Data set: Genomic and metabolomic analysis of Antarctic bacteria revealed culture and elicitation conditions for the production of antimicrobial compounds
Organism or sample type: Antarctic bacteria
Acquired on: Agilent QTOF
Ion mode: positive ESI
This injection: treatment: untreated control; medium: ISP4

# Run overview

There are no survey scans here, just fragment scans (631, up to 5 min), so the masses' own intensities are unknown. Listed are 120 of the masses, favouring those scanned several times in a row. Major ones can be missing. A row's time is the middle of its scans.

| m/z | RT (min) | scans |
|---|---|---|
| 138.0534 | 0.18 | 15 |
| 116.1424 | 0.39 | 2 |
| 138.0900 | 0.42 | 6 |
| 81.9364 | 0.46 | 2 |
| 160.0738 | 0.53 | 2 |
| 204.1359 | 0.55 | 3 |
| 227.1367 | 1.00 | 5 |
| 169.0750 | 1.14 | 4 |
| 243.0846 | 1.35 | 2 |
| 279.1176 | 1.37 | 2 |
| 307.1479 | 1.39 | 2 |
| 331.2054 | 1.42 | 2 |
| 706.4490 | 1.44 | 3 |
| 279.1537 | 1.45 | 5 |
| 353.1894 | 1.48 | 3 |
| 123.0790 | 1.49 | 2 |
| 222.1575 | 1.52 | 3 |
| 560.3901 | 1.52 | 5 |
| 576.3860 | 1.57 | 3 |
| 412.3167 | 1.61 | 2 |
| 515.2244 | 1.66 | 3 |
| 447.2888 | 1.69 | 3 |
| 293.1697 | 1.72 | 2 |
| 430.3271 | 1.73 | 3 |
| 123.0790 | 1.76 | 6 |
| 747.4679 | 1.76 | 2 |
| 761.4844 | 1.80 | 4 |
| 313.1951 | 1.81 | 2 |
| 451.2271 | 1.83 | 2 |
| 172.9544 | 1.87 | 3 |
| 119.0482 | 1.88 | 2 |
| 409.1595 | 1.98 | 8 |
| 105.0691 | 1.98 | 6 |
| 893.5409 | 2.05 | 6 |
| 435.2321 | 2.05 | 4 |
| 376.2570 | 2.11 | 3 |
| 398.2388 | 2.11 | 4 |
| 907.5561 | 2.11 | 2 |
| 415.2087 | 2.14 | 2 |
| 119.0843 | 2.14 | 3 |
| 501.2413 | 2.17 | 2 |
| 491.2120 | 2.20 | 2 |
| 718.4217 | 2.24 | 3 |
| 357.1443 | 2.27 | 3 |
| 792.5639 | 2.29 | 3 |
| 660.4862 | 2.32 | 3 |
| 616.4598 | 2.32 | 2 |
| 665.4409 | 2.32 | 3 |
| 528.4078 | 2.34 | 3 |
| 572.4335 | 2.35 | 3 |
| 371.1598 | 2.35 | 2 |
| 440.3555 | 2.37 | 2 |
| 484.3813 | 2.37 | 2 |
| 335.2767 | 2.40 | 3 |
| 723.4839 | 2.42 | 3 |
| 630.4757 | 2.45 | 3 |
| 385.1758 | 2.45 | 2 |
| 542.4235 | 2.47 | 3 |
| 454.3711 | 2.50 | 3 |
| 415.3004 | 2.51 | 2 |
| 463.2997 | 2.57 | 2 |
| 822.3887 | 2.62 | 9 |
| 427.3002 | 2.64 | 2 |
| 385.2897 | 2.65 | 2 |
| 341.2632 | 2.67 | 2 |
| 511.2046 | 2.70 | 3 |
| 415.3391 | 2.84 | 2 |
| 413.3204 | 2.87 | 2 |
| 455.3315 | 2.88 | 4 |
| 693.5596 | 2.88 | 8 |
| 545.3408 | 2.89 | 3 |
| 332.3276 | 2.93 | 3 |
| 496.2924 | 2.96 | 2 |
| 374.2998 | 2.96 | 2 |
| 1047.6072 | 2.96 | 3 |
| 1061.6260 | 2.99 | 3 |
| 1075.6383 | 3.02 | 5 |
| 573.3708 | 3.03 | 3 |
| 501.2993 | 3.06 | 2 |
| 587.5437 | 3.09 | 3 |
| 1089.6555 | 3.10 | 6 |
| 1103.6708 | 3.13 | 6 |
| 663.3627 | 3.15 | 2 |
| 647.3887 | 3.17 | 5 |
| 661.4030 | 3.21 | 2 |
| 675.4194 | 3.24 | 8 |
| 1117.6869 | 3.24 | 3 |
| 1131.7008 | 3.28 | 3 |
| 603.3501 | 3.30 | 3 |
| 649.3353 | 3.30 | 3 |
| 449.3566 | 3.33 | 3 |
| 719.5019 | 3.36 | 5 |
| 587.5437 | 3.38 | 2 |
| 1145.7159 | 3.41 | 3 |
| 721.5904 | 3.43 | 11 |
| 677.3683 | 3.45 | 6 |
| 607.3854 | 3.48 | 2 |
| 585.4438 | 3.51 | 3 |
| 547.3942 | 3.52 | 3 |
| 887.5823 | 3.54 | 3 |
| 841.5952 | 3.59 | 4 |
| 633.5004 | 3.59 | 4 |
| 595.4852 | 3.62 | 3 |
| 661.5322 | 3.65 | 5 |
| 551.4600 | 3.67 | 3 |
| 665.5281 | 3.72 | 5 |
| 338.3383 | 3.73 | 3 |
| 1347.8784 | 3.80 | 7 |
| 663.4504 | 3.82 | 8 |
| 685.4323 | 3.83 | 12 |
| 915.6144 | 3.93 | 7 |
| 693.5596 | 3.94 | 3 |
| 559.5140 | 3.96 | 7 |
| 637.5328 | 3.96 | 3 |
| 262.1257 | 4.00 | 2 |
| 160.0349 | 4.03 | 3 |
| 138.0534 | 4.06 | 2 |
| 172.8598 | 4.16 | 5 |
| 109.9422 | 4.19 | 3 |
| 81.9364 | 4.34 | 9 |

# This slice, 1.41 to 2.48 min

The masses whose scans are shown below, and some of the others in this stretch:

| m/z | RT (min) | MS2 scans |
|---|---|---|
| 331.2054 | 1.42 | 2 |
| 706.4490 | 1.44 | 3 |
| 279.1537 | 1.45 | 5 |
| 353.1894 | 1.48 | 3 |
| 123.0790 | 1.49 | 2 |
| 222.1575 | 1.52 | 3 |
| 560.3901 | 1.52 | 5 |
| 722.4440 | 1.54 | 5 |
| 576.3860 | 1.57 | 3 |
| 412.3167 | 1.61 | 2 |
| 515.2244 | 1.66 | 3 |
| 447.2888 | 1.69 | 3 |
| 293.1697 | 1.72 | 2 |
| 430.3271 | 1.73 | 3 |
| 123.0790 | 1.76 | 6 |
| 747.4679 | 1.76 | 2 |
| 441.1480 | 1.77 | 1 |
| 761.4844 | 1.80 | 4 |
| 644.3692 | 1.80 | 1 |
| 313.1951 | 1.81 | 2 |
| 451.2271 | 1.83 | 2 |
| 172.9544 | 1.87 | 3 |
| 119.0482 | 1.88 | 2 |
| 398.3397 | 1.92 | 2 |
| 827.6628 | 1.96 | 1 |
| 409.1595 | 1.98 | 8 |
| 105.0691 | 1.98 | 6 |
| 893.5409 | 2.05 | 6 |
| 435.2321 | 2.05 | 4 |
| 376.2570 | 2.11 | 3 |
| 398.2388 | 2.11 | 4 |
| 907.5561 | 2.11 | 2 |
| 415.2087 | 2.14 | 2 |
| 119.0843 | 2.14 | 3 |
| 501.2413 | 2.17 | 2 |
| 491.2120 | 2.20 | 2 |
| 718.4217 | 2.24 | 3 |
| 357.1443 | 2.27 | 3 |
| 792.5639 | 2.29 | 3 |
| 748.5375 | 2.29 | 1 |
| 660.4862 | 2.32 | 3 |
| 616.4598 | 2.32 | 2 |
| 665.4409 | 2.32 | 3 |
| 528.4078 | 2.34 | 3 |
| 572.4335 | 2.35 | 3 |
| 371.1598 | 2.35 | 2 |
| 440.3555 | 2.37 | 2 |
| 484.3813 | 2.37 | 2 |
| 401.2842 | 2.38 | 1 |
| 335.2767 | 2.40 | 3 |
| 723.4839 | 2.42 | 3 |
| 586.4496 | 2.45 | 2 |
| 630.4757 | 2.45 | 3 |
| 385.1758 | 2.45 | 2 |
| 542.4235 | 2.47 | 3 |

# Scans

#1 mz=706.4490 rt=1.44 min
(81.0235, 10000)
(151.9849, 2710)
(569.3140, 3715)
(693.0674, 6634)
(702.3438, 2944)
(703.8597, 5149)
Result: Best ion formula, uncertain: C39H64NO10+. A better scan would help confirm this.

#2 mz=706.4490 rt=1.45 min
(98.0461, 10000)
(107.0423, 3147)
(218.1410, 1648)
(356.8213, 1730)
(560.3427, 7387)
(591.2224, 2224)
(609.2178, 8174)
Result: Best ion formula, uncertain: C39H64NO10+. A better scan would help confirm this.

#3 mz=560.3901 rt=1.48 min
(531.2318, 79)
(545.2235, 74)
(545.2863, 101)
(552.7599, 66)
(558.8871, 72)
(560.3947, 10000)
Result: Composition C33H54NO6+; not identified further. A better scan would help confirm this.

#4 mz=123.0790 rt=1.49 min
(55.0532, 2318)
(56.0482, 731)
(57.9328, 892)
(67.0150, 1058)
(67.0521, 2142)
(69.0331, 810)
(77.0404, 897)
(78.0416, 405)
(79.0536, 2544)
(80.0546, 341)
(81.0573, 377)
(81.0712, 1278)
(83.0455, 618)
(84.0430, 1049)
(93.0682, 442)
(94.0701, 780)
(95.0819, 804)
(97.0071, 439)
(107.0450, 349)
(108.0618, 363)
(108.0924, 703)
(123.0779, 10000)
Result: Neutral losses: CH2O to 93.0682. Small ions: 81.0712 C6H9+, 56.0482 C3H6N+, 55.0532 C4H7+. No confident formula. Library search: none.

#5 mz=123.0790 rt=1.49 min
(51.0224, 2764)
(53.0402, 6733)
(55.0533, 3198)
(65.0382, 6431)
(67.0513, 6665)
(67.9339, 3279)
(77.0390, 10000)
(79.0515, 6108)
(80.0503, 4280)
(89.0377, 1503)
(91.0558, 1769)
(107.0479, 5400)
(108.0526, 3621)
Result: Ion C8H11O+, likely [M+H]+ of C8H10O; structure open. Some main peaks are unassigned, so the spectrum may be mixed.

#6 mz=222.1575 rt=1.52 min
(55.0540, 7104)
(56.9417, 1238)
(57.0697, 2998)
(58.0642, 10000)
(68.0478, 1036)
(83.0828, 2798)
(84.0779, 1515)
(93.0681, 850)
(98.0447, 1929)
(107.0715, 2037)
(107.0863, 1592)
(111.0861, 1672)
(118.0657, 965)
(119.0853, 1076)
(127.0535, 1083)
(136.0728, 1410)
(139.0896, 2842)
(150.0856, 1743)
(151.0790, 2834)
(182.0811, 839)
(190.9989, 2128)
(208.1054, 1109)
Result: Small ions: 58.0642 C3H8N+, 57.0697 C4H9+, 55.0540 C4H7+. No confident formula. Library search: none.

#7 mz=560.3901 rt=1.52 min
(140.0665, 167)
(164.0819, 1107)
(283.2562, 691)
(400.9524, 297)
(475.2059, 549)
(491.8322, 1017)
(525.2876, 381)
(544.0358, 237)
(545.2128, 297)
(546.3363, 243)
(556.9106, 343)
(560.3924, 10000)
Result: Best ion formula, uncertain: C33H54NO6+. A better scan would help confirm this.

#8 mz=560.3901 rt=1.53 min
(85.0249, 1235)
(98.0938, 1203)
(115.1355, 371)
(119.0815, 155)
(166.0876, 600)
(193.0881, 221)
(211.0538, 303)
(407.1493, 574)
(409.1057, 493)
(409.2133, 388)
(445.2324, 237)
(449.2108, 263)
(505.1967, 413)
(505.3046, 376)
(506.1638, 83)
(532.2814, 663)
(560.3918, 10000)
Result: Best ion formula, uncertain: C33H54NO6+. A better scan would help confirm this.

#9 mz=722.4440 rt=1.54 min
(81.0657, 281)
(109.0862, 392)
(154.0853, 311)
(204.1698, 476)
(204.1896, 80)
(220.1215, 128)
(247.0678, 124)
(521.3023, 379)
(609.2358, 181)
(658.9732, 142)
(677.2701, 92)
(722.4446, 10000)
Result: Best ion formula, uncertain: C39H64NO11+. A better scan would help confirm this.

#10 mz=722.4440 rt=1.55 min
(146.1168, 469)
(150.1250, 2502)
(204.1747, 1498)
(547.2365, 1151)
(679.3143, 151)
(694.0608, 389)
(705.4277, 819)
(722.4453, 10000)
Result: Best ion formula, uncertain: C39H64NO11+. A better scan would help confirm this.

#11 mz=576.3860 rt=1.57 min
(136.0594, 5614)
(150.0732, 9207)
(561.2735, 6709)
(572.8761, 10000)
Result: Best ion formula, uncertain: C29H50N7O5+.

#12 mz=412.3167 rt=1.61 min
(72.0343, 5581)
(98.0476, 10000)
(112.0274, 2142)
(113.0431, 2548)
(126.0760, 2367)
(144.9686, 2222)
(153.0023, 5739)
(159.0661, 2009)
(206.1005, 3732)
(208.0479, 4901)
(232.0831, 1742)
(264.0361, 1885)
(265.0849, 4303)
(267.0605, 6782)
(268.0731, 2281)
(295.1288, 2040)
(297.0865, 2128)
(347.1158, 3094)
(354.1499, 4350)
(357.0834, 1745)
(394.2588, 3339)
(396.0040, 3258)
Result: Best ion formula, uncertain: C27H42NO2+. A better scan would help confirm this.

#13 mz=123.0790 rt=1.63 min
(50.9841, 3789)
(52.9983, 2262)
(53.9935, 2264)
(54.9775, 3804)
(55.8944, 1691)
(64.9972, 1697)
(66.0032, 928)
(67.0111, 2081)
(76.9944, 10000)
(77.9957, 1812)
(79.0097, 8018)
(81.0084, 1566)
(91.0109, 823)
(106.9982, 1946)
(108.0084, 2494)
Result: Best ion formula, uncertain: C8H11O+. A better scan would help confirm this. Some main peaks are unassigned, so the spectrum may be mixed.

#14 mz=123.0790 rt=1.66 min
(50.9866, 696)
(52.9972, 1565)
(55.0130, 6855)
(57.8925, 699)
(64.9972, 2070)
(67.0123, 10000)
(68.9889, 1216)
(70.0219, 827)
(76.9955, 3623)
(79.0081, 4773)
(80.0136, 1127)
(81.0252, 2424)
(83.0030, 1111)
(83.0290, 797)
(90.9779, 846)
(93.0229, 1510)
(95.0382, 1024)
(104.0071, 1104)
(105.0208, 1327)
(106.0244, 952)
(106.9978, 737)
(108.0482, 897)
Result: Best ion formula, uncertain: C8H11O+. A better scan would help confirm this. Some main peaks are unassigned, so the spectrum may be mixed.

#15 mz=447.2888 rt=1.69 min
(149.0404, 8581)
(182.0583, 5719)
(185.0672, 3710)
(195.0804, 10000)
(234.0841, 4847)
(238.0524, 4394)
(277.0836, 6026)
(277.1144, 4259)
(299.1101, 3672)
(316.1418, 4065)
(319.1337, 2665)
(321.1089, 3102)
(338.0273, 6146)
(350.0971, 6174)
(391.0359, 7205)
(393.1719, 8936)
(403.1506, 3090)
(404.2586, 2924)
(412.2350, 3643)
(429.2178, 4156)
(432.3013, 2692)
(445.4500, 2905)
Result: Composition C21H44NaO8+; not identified further. Another ion of the same compound would help confirm this.

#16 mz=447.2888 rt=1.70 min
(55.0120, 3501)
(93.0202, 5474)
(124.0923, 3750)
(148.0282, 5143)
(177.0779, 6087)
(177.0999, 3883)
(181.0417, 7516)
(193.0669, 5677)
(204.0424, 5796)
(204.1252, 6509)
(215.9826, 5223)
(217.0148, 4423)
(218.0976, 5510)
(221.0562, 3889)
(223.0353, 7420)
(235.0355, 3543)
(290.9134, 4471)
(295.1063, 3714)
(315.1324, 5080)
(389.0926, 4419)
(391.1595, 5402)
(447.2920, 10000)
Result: Best ion formula, uncertain: C21H44NaO8+. Another ion of the same compound would help confirm this.

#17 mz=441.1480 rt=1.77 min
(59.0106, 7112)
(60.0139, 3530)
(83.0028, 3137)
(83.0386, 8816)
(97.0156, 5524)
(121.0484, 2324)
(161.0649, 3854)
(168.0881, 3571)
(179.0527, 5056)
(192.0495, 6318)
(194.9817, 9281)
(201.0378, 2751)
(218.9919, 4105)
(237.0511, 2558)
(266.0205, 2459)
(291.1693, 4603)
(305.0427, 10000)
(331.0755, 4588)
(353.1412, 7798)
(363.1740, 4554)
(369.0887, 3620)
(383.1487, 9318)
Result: No confident formula. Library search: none.

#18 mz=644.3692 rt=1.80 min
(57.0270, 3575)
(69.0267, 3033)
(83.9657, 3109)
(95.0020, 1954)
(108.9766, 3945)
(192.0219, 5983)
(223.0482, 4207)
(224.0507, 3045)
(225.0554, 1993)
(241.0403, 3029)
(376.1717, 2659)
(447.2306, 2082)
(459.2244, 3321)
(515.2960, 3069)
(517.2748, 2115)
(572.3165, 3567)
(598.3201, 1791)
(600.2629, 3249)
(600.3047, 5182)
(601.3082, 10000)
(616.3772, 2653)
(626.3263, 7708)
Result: Neutral losses: CO to 616.3772. No confident formula. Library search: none.

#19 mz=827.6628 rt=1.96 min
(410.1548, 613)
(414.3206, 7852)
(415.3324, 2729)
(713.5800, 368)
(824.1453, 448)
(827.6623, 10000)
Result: Best ion formula, uncertain: C54H87N2O4+. Another ion of the same compound would help confirm this.

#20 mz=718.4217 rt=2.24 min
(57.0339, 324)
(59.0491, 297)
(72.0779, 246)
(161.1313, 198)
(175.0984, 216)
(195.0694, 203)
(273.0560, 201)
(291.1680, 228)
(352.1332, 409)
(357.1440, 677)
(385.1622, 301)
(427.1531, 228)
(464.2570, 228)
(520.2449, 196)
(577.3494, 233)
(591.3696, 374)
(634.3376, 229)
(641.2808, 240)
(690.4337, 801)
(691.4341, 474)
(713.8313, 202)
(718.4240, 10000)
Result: Small ions: 59.0491 C3H7O+, 57.0339 C3H5O+. No confident formula. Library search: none.

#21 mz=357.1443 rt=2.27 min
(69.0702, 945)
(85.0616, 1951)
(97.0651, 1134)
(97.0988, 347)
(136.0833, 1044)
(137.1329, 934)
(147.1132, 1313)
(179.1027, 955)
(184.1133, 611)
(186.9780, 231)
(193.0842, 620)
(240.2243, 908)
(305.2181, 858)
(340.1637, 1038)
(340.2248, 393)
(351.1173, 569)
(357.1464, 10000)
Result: Small ions: 137.1329 C10H17+, 69.0702 C5H9+. No confident formula. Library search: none.

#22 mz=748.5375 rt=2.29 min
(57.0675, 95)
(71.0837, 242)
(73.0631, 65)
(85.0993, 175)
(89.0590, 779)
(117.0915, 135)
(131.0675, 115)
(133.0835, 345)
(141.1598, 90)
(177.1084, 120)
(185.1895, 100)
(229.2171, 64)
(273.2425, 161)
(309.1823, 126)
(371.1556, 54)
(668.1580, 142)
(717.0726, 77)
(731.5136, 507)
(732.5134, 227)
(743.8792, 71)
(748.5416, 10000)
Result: Composition C36H78NO14+; not identified further. Likely class: Organooxygen compounds.
Peak formulas, by exact mass: m/z 71.0837 C5H11+ | m/z 73.0631 C4H9O+ | m/z 85.0993 C6H13+ | m/z 89.0590 C4H9O2+ | m/z 117.0915 C6H13O2+ | m/z 185.1895 C12H25O+ | m/z 229.2171 C14H29O2+ | m/z 273.2425 C16H33O3+ | m/z 309.1823 C21H25O2+ | m/z 371.1556 C14H27O11+ | m/z 731.5136 C36H75O14+ loss of NH3 | m/z 732.5134 C35H74NO14+ loss of CH4 | m/z 748.5416 C36H78NO14+ precursor

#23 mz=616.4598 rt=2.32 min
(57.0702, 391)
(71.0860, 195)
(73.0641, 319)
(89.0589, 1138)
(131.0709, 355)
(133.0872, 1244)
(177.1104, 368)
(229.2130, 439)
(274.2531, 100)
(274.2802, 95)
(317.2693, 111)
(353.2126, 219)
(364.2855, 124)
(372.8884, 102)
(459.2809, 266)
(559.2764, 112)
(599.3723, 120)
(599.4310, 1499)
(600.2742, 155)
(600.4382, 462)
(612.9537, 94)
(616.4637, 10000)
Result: Composition C30H66NO11+; not identified further.
Peak formulas, by exact mass: m/z 57.0702 C4H9+ | m/z 71.0860 C5H11+ | m/z 73.0641 C4H9O+ | m/z 89.0589 C4H9O2+ | m/z 131.0709 C6H11O3+ | m/z 177.1104 C8H17O4+ | m/z 274.2531 C19H32N+ | m/z 317.2693 C18H37O4+ | m/z 459.2809 C20H43O11+ loss of C10H23N | m/z 599.4310 C30H63O11+ loss of NH3 | m/z 616.4637 C30H66NO11+ precursor

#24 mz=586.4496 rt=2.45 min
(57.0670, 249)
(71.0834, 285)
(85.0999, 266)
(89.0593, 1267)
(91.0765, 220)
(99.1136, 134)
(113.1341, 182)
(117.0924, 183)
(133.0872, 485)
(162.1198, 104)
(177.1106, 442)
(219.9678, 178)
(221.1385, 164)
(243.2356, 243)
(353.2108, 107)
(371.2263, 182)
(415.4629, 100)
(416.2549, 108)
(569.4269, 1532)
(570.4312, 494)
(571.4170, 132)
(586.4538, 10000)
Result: Composition C29H64NO10+; not identified further. Likely class: Organooxygen compounds.
Peak formulas, by exact mass: m/z 85.0999 C6H13+ | m/z 89.0593 C4H9O2+ | m/z 91.0765 C4H11O2+ | m/z 177.1106 C8H17O4+ | m/z 221.1385 C10H21O5+ | m/z 371.2263 C16H35O9+ | m/z 569.4269 C29H61O10+ loss of NH3 | m/z 586.4538 C29H64NO10+ precursor

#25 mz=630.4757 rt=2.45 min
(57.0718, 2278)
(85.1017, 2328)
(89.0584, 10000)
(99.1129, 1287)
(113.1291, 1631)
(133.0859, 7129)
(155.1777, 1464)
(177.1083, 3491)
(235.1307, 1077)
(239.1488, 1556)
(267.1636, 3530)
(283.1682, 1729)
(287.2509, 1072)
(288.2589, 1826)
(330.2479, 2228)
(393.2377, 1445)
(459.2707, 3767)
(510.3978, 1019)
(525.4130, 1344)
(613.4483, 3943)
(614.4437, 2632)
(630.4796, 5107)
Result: Composition C31H68NO11+; not identified further. Likely class: Organooxygen compounds.
Peak formulas, by exact mass: m/z 85.1017 C6H13+ | m/z 89.0584 C4H9O2+ | m/z 133.0859 C6H13O3+ | m/z 155.1777 C11H23+ | m/z 235.1307 C14H19O3+ | m/z 239.1488 C10H23O6+ | m/z 283.1682 C19H23O2+ | m/z 510.3978 C26H56NO8+ loss of C5H12O3 | m/z 613.4483 C31H65O11+ loss of NH3 | m/z 614.4437 C30H64NO11+ loss of CH4 | m/z 630.4796 C31H68NO11+ precursor

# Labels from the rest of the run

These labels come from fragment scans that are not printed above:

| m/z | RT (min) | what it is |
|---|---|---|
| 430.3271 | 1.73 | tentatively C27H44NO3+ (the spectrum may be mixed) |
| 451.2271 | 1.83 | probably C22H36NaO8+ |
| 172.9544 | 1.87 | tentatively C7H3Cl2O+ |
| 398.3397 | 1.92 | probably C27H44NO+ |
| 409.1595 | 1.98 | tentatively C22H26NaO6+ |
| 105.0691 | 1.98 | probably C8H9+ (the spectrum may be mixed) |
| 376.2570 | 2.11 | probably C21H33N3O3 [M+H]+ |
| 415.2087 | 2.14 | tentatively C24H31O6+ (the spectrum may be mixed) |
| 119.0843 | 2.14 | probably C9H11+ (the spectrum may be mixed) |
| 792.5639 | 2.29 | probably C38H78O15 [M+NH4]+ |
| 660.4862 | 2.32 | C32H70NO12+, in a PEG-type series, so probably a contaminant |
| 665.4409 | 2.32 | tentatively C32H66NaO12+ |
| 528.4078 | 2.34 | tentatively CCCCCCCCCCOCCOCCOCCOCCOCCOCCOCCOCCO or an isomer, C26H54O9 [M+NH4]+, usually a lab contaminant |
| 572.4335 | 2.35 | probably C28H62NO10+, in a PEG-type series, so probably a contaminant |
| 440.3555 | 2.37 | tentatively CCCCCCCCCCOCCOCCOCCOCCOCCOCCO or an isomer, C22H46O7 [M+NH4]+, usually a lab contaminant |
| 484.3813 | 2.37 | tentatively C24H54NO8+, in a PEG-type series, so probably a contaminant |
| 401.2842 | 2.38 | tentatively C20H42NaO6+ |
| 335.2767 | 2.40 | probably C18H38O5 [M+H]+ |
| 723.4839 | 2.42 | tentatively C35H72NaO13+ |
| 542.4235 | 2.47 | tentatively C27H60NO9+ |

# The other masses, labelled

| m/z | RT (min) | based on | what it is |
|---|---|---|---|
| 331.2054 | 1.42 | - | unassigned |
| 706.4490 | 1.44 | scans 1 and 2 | tentatively C39H64NO10+ |
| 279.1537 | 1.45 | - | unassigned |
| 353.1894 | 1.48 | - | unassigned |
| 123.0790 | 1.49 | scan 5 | probably C8H10O [M+H]+ (the spectrum may be mixed) |
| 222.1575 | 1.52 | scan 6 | unassigned |
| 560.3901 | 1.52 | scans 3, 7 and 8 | probably C33H54NO6+ |
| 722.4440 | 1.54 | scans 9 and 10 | tentatively C39H64NO11+ |
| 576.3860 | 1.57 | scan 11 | tentatively C29H50N7O5+ |
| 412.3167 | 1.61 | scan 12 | tentatively C27H42NO2+ |
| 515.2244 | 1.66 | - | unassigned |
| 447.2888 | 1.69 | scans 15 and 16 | probably C21H44NaO8+ |
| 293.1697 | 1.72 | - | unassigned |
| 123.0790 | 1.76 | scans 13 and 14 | tentatively C8H11O+ (the spectrum may be mixed) |
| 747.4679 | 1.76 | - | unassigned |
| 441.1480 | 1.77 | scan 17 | unassigned |
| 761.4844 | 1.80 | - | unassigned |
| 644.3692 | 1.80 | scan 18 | unassigned |
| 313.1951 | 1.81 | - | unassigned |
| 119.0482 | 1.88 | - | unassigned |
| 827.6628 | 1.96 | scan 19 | tentatively C54H87N2O4+ |
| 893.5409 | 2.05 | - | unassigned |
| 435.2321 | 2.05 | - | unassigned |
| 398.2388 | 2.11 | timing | probably [M+Na]+ of the molecule that gives 376.2570 (C21H33N3O3) |
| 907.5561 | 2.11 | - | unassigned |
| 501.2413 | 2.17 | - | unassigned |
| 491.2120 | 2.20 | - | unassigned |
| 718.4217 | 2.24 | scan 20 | unassigned |
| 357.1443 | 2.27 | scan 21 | unassigned |
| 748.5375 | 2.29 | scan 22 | C36H78NO14+ |
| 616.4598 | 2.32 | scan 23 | C30H66NO11+, in a PEG-type series, so probably a contaminant |
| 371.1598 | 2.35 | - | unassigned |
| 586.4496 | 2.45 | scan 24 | C29H64NO10+ |
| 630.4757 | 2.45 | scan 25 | C31H68NO11+ |
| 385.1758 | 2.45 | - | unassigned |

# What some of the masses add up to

- At 2.11 min, 2 masses probably come from one molecule, C21H33N3O3: 376.2570 [M+H]+ and 398.2388 [M+Na]+.